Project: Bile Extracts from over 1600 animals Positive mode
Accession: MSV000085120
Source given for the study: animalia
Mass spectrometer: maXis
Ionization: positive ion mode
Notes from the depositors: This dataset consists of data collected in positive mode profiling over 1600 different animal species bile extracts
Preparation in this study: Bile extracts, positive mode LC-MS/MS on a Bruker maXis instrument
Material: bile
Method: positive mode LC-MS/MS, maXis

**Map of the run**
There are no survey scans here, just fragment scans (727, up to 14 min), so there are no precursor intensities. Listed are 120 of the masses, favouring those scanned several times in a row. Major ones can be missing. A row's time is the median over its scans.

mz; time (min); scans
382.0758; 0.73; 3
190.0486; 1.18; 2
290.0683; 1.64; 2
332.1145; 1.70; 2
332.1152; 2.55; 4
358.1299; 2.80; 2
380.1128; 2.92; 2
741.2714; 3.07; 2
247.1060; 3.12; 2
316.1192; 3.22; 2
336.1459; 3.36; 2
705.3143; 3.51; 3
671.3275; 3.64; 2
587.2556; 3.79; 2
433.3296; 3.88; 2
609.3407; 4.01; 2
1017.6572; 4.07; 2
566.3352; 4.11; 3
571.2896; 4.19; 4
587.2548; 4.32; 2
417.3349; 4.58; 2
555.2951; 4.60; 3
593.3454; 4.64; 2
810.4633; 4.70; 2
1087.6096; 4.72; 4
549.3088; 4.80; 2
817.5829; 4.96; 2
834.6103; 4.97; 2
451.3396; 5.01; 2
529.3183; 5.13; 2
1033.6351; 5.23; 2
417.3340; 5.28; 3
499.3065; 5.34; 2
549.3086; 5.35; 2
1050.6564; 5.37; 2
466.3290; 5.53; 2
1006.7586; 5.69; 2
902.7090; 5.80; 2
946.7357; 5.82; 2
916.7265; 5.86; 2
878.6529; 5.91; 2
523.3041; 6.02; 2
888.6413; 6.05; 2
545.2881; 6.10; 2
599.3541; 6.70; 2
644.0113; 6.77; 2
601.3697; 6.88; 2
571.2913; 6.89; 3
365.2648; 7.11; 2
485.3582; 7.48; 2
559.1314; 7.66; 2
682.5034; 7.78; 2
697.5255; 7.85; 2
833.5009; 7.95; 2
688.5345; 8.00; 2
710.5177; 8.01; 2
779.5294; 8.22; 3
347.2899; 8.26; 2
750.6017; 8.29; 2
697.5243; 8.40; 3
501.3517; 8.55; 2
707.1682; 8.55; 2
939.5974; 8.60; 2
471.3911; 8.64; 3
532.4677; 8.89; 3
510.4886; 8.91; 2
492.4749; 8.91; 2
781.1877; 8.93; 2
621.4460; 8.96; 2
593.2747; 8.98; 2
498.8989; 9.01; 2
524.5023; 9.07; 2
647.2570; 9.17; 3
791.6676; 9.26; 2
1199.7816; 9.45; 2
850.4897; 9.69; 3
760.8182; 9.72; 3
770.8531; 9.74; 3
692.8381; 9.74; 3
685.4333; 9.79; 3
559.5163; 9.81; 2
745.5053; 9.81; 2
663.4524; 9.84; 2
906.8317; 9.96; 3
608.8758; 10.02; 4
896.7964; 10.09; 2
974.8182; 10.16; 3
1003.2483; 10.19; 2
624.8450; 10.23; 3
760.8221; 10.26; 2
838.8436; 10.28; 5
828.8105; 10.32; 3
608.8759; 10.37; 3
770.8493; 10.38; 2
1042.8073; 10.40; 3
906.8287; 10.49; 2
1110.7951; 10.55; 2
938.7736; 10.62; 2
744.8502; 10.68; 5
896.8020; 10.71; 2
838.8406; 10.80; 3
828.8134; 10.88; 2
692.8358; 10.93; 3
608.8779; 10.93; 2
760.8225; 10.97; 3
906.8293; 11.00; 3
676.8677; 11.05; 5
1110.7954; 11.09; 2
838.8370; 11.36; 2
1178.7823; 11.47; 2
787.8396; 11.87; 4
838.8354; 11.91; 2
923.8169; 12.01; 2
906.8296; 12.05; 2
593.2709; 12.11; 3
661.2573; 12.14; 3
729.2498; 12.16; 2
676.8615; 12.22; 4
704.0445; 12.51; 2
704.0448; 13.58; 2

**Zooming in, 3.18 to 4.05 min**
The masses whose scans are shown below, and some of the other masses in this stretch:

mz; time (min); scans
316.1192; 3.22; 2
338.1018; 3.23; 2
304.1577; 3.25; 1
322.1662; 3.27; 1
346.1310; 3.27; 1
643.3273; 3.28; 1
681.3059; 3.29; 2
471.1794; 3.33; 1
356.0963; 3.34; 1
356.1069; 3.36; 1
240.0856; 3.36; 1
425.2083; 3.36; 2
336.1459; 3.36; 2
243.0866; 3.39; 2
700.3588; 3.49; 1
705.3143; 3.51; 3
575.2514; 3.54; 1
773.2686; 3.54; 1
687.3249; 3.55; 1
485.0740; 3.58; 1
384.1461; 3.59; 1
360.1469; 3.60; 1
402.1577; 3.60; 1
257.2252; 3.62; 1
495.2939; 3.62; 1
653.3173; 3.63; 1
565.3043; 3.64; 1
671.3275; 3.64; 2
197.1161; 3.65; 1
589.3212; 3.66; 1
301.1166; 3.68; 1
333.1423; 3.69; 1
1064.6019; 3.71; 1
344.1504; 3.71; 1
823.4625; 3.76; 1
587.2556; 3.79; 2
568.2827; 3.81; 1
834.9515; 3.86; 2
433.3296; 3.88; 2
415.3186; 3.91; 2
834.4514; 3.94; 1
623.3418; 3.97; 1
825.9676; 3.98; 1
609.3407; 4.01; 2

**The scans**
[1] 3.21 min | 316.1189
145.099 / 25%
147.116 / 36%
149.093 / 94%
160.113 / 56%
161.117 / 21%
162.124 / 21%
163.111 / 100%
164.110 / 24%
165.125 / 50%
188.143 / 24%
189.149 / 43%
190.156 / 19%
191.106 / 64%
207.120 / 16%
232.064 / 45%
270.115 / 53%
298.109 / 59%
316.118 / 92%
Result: C14H22NO5S+; most likely C14H21NO5S as [M+H]+. No structure assigned. A better scan would help confirm this.
Peak formulas, by exact mass: m/z 147.116 C11H15+; m/z 160.113 C11H14N+; m/z 163.111 C11H15O+; m/z 164.110 C7H18NOS+; m/z 188.143 C13H18N+; m/z 191.106 C12H15O2+; m/z 207.120 C13H19S+; m/z 232.064 C9H14NO4S+; m/z 270.115 C13H20NO3S+; m/z 298.109 C14H20NO4S+; m/z 316.118 C14H22NO5S+ (precursor)

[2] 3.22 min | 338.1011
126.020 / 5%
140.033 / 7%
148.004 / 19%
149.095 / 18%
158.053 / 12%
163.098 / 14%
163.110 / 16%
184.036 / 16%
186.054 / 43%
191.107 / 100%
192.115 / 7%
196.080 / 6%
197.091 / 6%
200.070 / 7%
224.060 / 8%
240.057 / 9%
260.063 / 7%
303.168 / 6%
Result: Appears at about the same time as scan 1, and together they fit one molecule, C14H21NO5S, as [M+H]+ there and [M+Na]+ here. That would make the ion C14H21NNaO5S+.
Peak formulas, by exact mass: m/z 148.004 C2H7NNaO3S+; m/z 149.095 C10H13O+; m/z 191.107 C12H15O2+; m/z 196.080 C10H14NOS+; m/z 224.060 C7H14NO5S+

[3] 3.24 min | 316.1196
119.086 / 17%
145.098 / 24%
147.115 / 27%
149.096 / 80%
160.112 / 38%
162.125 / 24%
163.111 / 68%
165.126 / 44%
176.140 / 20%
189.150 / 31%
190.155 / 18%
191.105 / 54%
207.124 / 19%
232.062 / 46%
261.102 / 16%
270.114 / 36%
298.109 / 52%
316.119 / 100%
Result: C14H22NO5S+; most likely C14H21NO5S as [M+H]+. No structure assigned. A better scan would help confirm this.
Peak formulas, by exact mass: m/z 119.086 C9H11+; m/z 147.115 C11H15+; m/z 149.096 C10H13O+; m/z 160.112 C11H14N+; m/z 163.111 C11H15O+; m/z 165.126 C11H17O+; m/z 191.105 C12H15O2+; m/z 207.124 C9H19O5+; m/z 232.062 C9H14NO4S+; m/z 270.114 C13H20NO3S+; m/z 298.109 C14H20NO4S+; m/z 316.119 C14H22NO5S+ (precursor)

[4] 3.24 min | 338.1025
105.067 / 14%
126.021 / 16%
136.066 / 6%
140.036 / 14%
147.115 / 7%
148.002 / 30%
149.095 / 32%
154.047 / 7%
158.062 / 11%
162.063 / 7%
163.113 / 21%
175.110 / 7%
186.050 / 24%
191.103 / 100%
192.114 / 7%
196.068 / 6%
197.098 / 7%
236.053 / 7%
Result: Comes out with scan 1, and the two masses fit one molecule, C14H21NO5S, as [M+H]+ there and [M+Na]+ here. That would make the ion C14H21NNaO5S+.
Peak formulas, by exact mass: m/z 126.021 C2H8NO3S+; m/z 140.036 C3H10NO3S+; m/z 149.095 C10H13O+; m/z 154.047 C5H9NNaO3+; m/z 163.113 C11H15O+; m/z 191.103 C10H16NaO2+; m/z 236.053 C9H11NNaO5+

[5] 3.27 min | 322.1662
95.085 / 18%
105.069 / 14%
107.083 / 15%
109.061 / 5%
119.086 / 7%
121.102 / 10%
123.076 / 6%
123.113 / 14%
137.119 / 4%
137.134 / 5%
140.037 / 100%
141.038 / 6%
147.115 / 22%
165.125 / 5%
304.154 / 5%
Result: Fragments with one fitting formula: 121.102 C9H13+, 119.086 C9H11+.

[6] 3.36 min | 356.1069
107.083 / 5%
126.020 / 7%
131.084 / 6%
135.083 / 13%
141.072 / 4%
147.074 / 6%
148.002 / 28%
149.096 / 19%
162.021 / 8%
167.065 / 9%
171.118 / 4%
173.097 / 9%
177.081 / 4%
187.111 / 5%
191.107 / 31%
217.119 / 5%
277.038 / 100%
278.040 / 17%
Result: Candidate ion formulas, none certain: C15H19FN3O4S+, score 0.46.

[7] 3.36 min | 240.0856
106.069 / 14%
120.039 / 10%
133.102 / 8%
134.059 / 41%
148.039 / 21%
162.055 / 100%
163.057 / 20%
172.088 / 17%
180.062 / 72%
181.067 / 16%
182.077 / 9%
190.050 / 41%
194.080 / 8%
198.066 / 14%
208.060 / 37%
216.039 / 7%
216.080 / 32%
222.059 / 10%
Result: Ion formula probably C11H14NO5+. A better scan would help confirm this.
Chance of each structure for C11H13NO5 [M+H]+: monocillinol A, C=C1OC2CC(C(=O)OC)=CC(O)C2NC1=O (8%); monocillinol B, C=C1OC2C=C(C(=O)OC)CC(O)C2NC1=O (5%); none of these (87%)
Peak formulas, by exact mass: m/z 133.102 C10H13+; m/z 134.059 C8H8NO+; m/z 148.039 C8H6NO2+; m/z 162.055 C9H8NO2+; m/z 190.050 C10H8NO3+; m/z 194.080 C10H12NO3+; m/z 208.060 C10H10NO4+

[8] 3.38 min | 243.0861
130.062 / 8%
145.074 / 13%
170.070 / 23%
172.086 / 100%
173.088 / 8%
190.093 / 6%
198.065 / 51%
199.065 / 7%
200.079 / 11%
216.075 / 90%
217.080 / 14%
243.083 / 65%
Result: Neutral formula C12H10N4O2 ([M+H]+); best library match lumichrome, SMILES Cc1cc2nc3[nH]c(=O)[nH]c(=O)c3nc2cc1C.
Peak formulas, by exact mass: m/z 170.070 C10H8N3+; m/z 172.086 C10H10N3+; m/z 198.065 C11H8N3O+; m/z 216.075 C11H10N3O2+

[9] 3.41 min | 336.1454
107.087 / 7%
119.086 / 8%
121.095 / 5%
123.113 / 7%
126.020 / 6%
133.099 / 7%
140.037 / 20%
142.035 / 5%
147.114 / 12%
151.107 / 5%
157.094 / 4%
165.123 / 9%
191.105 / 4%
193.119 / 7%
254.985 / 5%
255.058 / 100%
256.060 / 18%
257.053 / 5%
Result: Fragments with one fitting formula: 119.086 C9H11+, 107.087 C8H11+.

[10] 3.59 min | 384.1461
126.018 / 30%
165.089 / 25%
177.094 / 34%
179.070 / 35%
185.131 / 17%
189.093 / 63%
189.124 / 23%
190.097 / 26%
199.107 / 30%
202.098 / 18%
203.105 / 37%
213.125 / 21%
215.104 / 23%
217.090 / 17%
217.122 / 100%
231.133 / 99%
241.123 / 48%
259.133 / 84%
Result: C18H26NO6S+; most likely C18H25NO6S as [M+H]+. No structure assigned.
Peak formulas, by exact mass: m/z 126.018 C5H4NO3+; m/z 177.094 C8H17O2S+; m/z 179.070 C10H11O3+; m/z 185.131 C14H17+; m/z 203.105 C13H15O2+; m/z 213.125 C15H17O+; m/z 217.090 C10H17O3S+; m/z 217.122 C14H17O2+; m/z 241.123 C16H17O2+

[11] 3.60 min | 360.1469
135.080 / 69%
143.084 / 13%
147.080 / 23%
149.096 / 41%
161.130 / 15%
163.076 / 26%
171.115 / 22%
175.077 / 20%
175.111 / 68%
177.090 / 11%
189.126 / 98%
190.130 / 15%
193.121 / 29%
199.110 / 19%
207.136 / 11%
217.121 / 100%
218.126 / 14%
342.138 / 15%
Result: C16H26NO6S+; most likely C16H25NO6S as [M+H]+. No structure assigned.
Peak formulas, by exact mass: m/z 135.080 C9H11O+; m/z 143.084 C11H11+; m/z 147.080 C10H11O+; m/z 149.096 C10H13O+; m/z 163.076 C10H11O2+; m/z 171.115 C13H15+; m/z 175.077 C8H15O2S+; m/z 175.111 C12H15O+; m/z 177.090 C11H13O2+; m/z 189.126 C13H17O+; m/z 193.121 C12H17O2+; m/z 199.110 C14H15O+; m/z 207.136 C13H19O2+; m/z 217.121 C14H17O2+; m/z 342.138 C16H24NO5S+

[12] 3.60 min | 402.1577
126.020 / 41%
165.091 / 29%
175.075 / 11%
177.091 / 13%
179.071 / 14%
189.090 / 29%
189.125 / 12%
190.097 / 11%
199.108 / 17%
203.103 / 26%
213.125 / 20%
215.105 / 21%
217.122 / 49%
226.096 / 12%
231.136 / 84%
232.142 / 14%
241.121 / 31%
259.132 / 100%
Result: C18H28NO7S+; most likely C18H27NO7S as [M+H]+. No structure assigned.
Peak formulas, by exact mass: m/z 126.020 C5H4NO3+; m/z 165.091 C10H13O2+; m/z 175.075 C11H11O2+; m/z 177.091 C11H13O2+; m/z 179.071 C10H11O3+; m/z 189.090 C12H13O2+; m/z 215.105 C14H15O2+; m/z 217.122 C14H17O2+; m/z 231.136 C15H19O2+; m/z 241.121 C16H17O2+; m/z 259.132 C16H19O3+

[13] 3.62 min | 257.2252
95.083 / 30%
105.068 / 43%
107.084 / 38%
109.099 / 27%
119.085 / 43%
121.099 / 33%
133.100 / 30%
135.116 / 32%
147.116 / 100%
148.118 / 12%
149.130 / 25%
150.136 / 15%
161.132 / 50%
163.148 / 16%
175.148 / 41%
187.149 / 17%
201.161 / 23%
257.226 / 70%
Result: Ion formula C19H29+; adduct and structure open.
Chance of each structure: Androstane-3,17-diol, CC12CCC3C(CCC4CC(O)CCC43C)C1CCC2O as [M+H-2H2O]+ (16%); CC12CCCC1C1CC=C3CC(O)CCC3(C)C1CC2 as [M+H-H2O]+ (9%); CC12CCCC=C1CCC1C2CCC2(C)C(O)CCC12 as [M+H-H2O]+ (9%); none of these (66%)
Peak formulas, by exact mass: m/z 119.085 C9H11+; m/z 133.100 C10H13+; m/z 135.116 C10H15+; m/z 147.116 C11H15+; m/z 161.132 C12H17+; m/z 163.148 C12H19+; m/z 175.148 C13H19+; m/z 187.149 C14H19+; m/z 257.226 C19H29+ (precursor)

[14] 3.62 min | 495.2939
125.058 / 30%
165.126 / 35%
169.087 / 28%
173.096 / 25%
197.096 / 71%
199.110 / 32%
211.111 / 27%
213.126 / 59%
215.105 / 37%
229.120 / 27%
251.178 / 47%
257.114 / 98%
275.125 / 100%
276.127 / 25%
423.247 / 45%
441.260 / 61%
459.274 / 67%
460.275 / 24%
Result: Ion formula probably C27H43O8+.
Chance of each structure for C27H42O8 [M+H]+: CC(C)(O)CCC(=O)C(C)(O)C1CCC2(O)C3=CC(=O)C4CC(O)C(O)CC4(C)C3C(O)CC12C (14%); CC(C)(O)CCC(O)C(C)(O)C1CCC2(O)C3=CC(=O)C4(O)CC(O)C(O)CC4(C)C3=CCC12C (7%); none of these (79%)
Peak formulas, by exact mass: m/z 165.126 C11H17O+; m/z 169.087 C9H13O3+; m/z 173.096 C12H13O+; m/z 197.096 C14H13O+; m/z 199.110 C14H15O+; m/z 211.111 C15H15O+; m/z 213.126 C15H17O+; m/z 215.105 C14H15O2+; m/z 229.120 C15H17O2+; m/z 251.178 C19H23+; m/z 257.114 C16H17O3+; m/z 275.125 C16H19O4+; m/z 441.260 C27H37O5+; m/z 459.274 C27H39O6+

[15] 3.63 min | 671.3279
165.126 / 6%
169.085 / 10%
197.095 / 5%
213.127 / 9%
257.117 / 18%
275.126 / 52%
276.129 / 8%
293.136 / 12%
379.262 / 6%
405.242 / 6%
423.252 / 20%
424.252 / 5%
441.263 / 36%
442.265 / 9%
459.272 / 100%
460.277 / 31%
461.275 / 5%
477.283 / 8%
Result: Ion formula probably C33H51O14+. Likely class: Steroids and steroid derivatives.
Peak formulas, by exact mass: m/z 165.126 C11H17O+; m/z 169.085 C9H13O3+; m/z 197.095 C14H13O+; m/z 213.127 C15H17O+; m/z 257.117 C16H17O3+; m/z 275.126 C16H19O4+; m/z 293.136 C16H21O5+; m/z 379.262 C26H35O2+; m/z 441.263 C27H37O5+; m/z 459.272 C27H39O6+; m/z 477.283 C27H41O7+

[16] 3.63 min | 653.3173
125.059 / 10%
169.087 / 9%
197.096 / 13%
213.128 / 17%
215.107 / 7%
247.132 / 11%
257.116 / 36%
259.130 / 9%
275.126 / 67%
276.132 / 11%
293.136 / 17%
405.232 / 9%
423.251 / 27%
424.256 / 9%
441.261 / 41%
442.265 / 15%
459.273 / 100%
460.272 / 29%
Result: Ion formula probably C33H49O13+. Another ion of the same compound would help confirm this.
Peak formulas, by exact mass: m/z 125.059 C7H9O2+; m/z 169.087 C9H13O3+; m/z 197.096 C14H13O+; m/z 213.128 C15H17O+; m/z 215.107 C14H15O2+; m/z 247.132 C15H19O3+; m/z 257.116 C16H17O3+; m/z 259.130 C16H19O3+; m/z 275.126 C16H19O4+; m/z 293.136 C16H21O5+; m/z 423.251 C27H35O4+; m/z 441.261 C27H37O5+; m/z 459.273 C27H39O6+

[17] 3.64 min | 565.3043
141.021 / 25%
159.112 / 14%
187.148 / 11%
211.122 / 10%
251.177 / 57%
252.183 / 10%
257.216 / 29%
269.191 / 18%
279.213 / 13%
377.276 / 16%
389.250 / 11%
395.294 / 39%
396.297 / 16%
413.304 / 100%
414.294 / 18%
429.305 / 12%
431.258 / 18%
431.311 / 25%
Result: C27H49O10S+; most likely C27H48O10S as [M+H]+. No structure assigned. Likely class: Steroids and steroid derivatives. A better scan would help confirm this.
Peak formulas, by exact mass: m/z 141.021 C3H9O4S+; m/z 187.148 C14H19+; m/z 251.177 C19H23+; m/z 395.294 C24H43O2S+; m/z 413.304 C24H45O3S+; m/z 429.305 C24H45O4S+; m/z 431.258 C26H39O3S+

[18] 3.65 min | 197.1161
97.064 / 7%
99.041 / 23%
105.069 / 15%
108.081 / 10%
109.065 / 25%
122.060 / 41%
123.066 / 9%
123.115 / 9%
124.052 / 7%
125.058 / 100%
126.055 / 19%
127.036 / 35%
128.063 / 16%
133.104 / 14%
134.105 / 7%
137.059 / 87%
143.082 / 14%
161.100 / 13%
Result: Ion formula probably C11H17O3+.
Chance of each structure for C11H16O3 [M+H]+: 7R-hydroxymucidone, CC(C)Cc1ccc(C(C)O)oc1=O (4%); Zingerol, (R)-, COc1cc(CCC(C)O)ccc1O (4%); Angupyrone C, Cc1ccc(CCCC(C)O)oc1=O (3%); none of these (89%)
Peak formulas, by exact mass: m/z 97.064 C6H9O+; m/z 105.069 C8H9+; m/z 109.065 C7H9O+; m/z 123.115 C9H15+; m/z 125.058 C7H9O2+; m/z 137.059 C8H9O2+

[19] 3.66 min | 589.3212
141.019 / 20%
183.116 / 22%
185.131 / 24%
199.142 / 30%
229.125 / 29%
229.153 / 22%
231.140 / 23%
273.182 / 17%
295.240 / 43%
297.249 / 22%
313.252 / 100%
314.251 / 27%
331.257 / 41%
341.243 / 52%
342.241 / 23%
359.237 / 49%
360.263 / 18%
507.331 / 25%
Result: Ion formula probably C29H50NO9S+. The selected precursor is its M+1 isotope peak.

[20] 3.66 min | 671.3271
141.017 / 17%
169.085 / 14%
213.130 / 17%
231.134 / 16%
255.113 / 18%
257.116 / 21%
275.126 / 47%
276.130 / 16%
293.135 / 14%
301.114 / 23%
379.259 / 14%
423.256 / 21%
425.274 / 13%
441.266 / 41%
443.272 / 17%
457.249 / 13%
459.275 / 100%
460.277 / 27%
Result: Ion formula probably C33H51O14+.
Peak formulas, by exact mass: m/z 141.017 C6H5O4+; m/z 169.085 C9H13O3+; m/z 257.116 C16H17O3+; m/z 275.126 C16H19O4+; m/z 293.135 C16H21O5+; m/z 301.114 C10H21O10+; m/z 379.259 C26H35O2+; m/z 423.256 C20H39O9+; m/z 425.274 C20H41O9+; m/z 459.275 C27H39O6+

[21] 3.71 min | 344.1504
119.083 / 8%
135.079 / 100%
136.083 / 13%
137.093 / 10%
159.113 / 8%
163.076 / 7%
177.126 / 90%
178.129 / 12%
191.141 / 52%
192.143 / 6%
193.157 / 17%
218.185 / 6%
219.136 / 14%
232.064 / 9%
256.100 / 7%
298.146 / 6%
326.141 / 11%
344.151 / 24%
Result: C16H26NO5S+; most likely C16H25NO5S as [M+H]+. No structure assigned.
Peak formulas, by exact mass: m/z 135.079 C9H11O+; m/z 163.076 C10H11O2+; m/z 177.126 C12H17O+; m/z 193.157 C13H21O+; m/z 219.136 C14H19O2+; m/z 232.064 C9H14NO4S+; m/z 256.100 C12H18NO3S+; m/z 298.146 C15H24NO3S+; m/z 326.141 C16H24NO4S+; m/z 344.151 C16H26NO5S+ (precursor)

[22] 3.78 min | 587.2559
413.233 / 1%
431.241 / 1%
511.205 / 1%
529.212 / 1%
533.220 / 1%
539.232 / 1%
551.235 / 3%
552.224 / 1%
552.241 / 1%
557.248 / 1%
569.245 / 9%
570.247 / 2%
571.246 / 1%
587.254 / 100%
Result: Neutral losses: H2O to 569.245, 2 H2O to 551.235.

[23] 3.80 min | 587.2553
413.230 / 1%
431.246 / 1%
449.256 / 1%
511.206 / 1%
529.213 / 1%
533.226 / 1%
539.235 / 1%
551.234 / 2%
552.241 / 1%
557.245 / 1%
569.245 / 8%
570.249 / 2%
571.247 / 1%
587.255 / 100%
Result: Neutral losses: H2O to 569.245, 2 H2O to 551.234, 3 H2O to 533.226. Candidate ion formulas, none certain: C35H40O6P+, score 0.20; C37H35N2O5+, score 0.10.

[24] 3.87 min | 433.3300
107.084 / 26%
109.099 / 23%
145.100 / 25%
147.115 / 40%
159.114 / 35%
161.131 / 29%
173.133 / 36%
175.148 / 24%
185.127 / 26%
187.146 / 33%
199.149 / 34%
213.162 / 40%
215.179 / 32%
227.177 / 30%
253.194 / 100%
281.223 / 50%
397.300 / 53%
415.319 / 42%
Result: Ion formula C27H45O4+; adduct and structure open. Much of the strong signal is not assigned to this ion.

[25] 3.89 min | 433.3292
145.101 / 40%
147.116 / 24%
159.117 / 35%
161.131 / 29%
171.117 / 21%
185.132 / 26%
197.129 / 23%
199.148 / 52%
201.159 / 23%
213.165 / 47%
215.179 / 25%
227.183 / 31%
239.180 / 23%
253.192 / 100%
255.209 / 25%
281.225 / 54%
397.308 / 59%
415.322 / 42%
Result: Ion formula C27H45O4+; adduct and structure open. Likely class: Steroids and steroid derivatives.
Peak formulas, by exact mass: m/z 145.101 C11H13+; m/z 147.116 C11H15+; m/z 159.117 C12H15+; m/z 171.117 C13H15+; m/z 185.132 C14H17+; m/z 199.148 C15H19+; m/z 213.165 C16H21+; m/z 215.179 C16H23+; m/z 255.209 C19H27+; m/z 397.308 C27H41O2+; m/z 415.322 C27H43O3+

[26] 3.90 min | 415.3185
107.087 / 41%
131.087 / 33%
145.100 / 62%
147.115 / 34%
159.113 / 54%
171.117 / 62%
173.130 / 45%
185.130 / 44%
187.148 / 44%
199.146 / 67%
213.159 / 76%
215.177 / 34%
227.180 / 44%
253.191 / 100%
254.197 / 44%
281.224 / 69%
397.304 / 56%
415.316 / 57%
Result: Ion formula C27H43O3+; adduct and structure open. A better scan would help confirm this. Much of the strong signal is not assigned to this ion.

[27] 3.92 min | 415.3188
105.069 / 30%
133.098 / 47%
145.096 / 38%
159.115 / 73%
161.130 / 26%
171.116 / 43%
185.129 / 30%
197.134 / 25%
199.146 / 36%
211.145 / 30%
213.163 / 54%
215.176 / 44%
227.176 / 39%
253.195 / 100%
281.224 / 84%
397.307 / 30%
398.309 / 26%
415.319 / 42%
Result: Ion formula C27H43O3+; adduct and structure open. Likely class: Steroids and steroid derivatives. A better scan would help confirm this.
Peak formulas, by exact mass: m/z 105.069 C8H9+; m/z 159.115 C12H15+; m/z 171.116 C13H15+; m/z 197.134 C15H17+; m/z 199.146 C15H19+; m/z 213.163 C16H21+; m/z 253.195 C19H25+; m/z 281.224 C21H29+; m/z 397.307 C27H41O2+; m/z 415.319 C27H43O3+ (precursor)

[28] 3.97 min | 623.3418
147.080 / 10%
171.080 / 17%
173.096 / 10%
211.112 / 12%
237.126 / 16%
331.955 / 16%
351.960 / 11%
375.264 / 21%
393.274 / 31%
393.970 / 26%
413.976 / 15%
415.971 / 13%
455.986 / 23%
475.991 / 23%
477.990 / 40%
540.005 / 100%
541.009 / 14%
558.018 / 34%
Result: Ion formula probably C33H51O11+.

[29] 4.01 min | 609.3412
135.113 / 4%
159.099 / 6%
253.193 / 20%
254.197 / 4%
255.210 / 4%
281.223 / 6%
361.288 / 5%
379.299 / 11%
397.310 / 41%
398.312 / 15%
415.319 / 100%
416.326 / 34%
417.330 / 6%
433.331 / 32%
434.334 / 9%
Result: Ion formula probably C40H46N2NaO2+. Another ion of the same compound would help confirm this.

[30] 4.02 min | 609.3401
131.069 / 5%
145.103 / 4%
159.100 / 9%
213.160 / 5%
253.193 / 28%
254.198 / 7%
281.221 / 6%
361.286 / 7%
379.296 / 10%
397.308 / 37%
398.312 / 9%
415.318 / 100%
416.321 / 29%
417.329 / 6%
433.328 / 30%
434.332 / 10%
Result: Ion formula probably C40H46N2NaO2+. Another ion of the same compound would help confirm this.

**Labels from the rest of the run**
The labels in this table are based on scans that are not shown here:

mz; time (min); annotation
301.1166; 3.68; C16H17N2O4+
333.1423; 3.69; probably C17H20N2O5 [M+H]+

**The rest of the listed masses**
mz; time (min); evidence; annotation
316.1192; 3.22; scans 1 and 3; probably C14H21NO5S [M+H]+
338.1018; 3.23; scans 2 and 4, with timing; probably [M+Na]+ of the molecule that gives 316.1192 (C14H21NO5S)
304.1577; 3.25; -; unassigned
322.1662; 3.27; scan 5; unassigned
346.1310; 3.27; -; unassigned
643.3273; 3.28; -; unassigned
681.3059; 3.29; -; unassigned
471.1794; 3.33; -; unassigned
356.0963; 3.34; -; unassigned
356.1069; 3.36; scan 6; unassigned
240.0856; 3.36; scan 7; tentatively C11H14NO5+
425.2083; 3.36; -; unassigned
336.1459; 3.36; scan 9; unassigned
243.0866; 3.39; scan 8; putatively lumichrome, C12H10N4O2 [M+H]+
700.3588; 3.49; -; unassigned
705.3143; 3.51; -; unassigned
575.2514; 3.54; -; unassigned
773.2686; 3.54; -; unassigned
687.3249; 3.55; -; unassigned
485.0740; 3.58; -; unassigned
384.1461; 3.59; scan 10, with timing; probably [M+H-H2O]+ of the molecule that gives 402.1577 (C18H27NO7S)
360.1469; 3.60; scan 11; probably C16H25NO6S [M+H]+
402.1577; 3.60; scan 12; probably C18H27NO7S [M+H]+
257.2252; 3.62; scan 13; C19H29+
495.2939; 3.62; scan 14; tentatively C27H43O8+
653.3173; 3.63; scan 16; tentatively C33H49O13+
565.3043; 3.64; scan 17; probably C27H48O10S [M+H]+
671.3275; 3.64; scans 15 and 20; tentatively C33H51O14+
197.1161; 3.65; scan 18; tentatively C11H17O3+
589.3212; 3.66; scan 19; perhaps an isotope peak of C29H50NO9S+
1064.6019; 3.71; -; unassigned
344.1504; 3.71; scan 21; probably C16H25NO5S [M+H]+
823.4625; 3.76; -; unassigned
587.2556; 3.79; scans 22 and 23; unassigned
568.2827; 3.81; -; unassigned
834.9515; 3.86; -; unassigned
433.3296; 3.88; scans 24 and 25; probably C27H45O4+ (the spectrum may be mixed)
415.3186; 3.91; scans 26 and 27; probably C27H43O3+ (the spectrum may be mixed)
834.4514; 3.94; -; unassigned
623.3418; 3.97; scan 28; tentatively C33H51O11+
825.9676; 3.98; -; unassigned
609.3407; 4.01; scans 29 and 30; tentatively C40H46N2NaO2+

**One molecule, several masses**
- At 3.22 min, 2 masses probably come from one molecule, C14H21NO5S: 316.1192 [M+H]+ and 338.1018 [M+Na]+.
- At 3.60 min, 2 masses probably come from one molecule, C18H27NO7S: 402.1577 [M+H]+ and 384.1461 [M+H-H2O]+.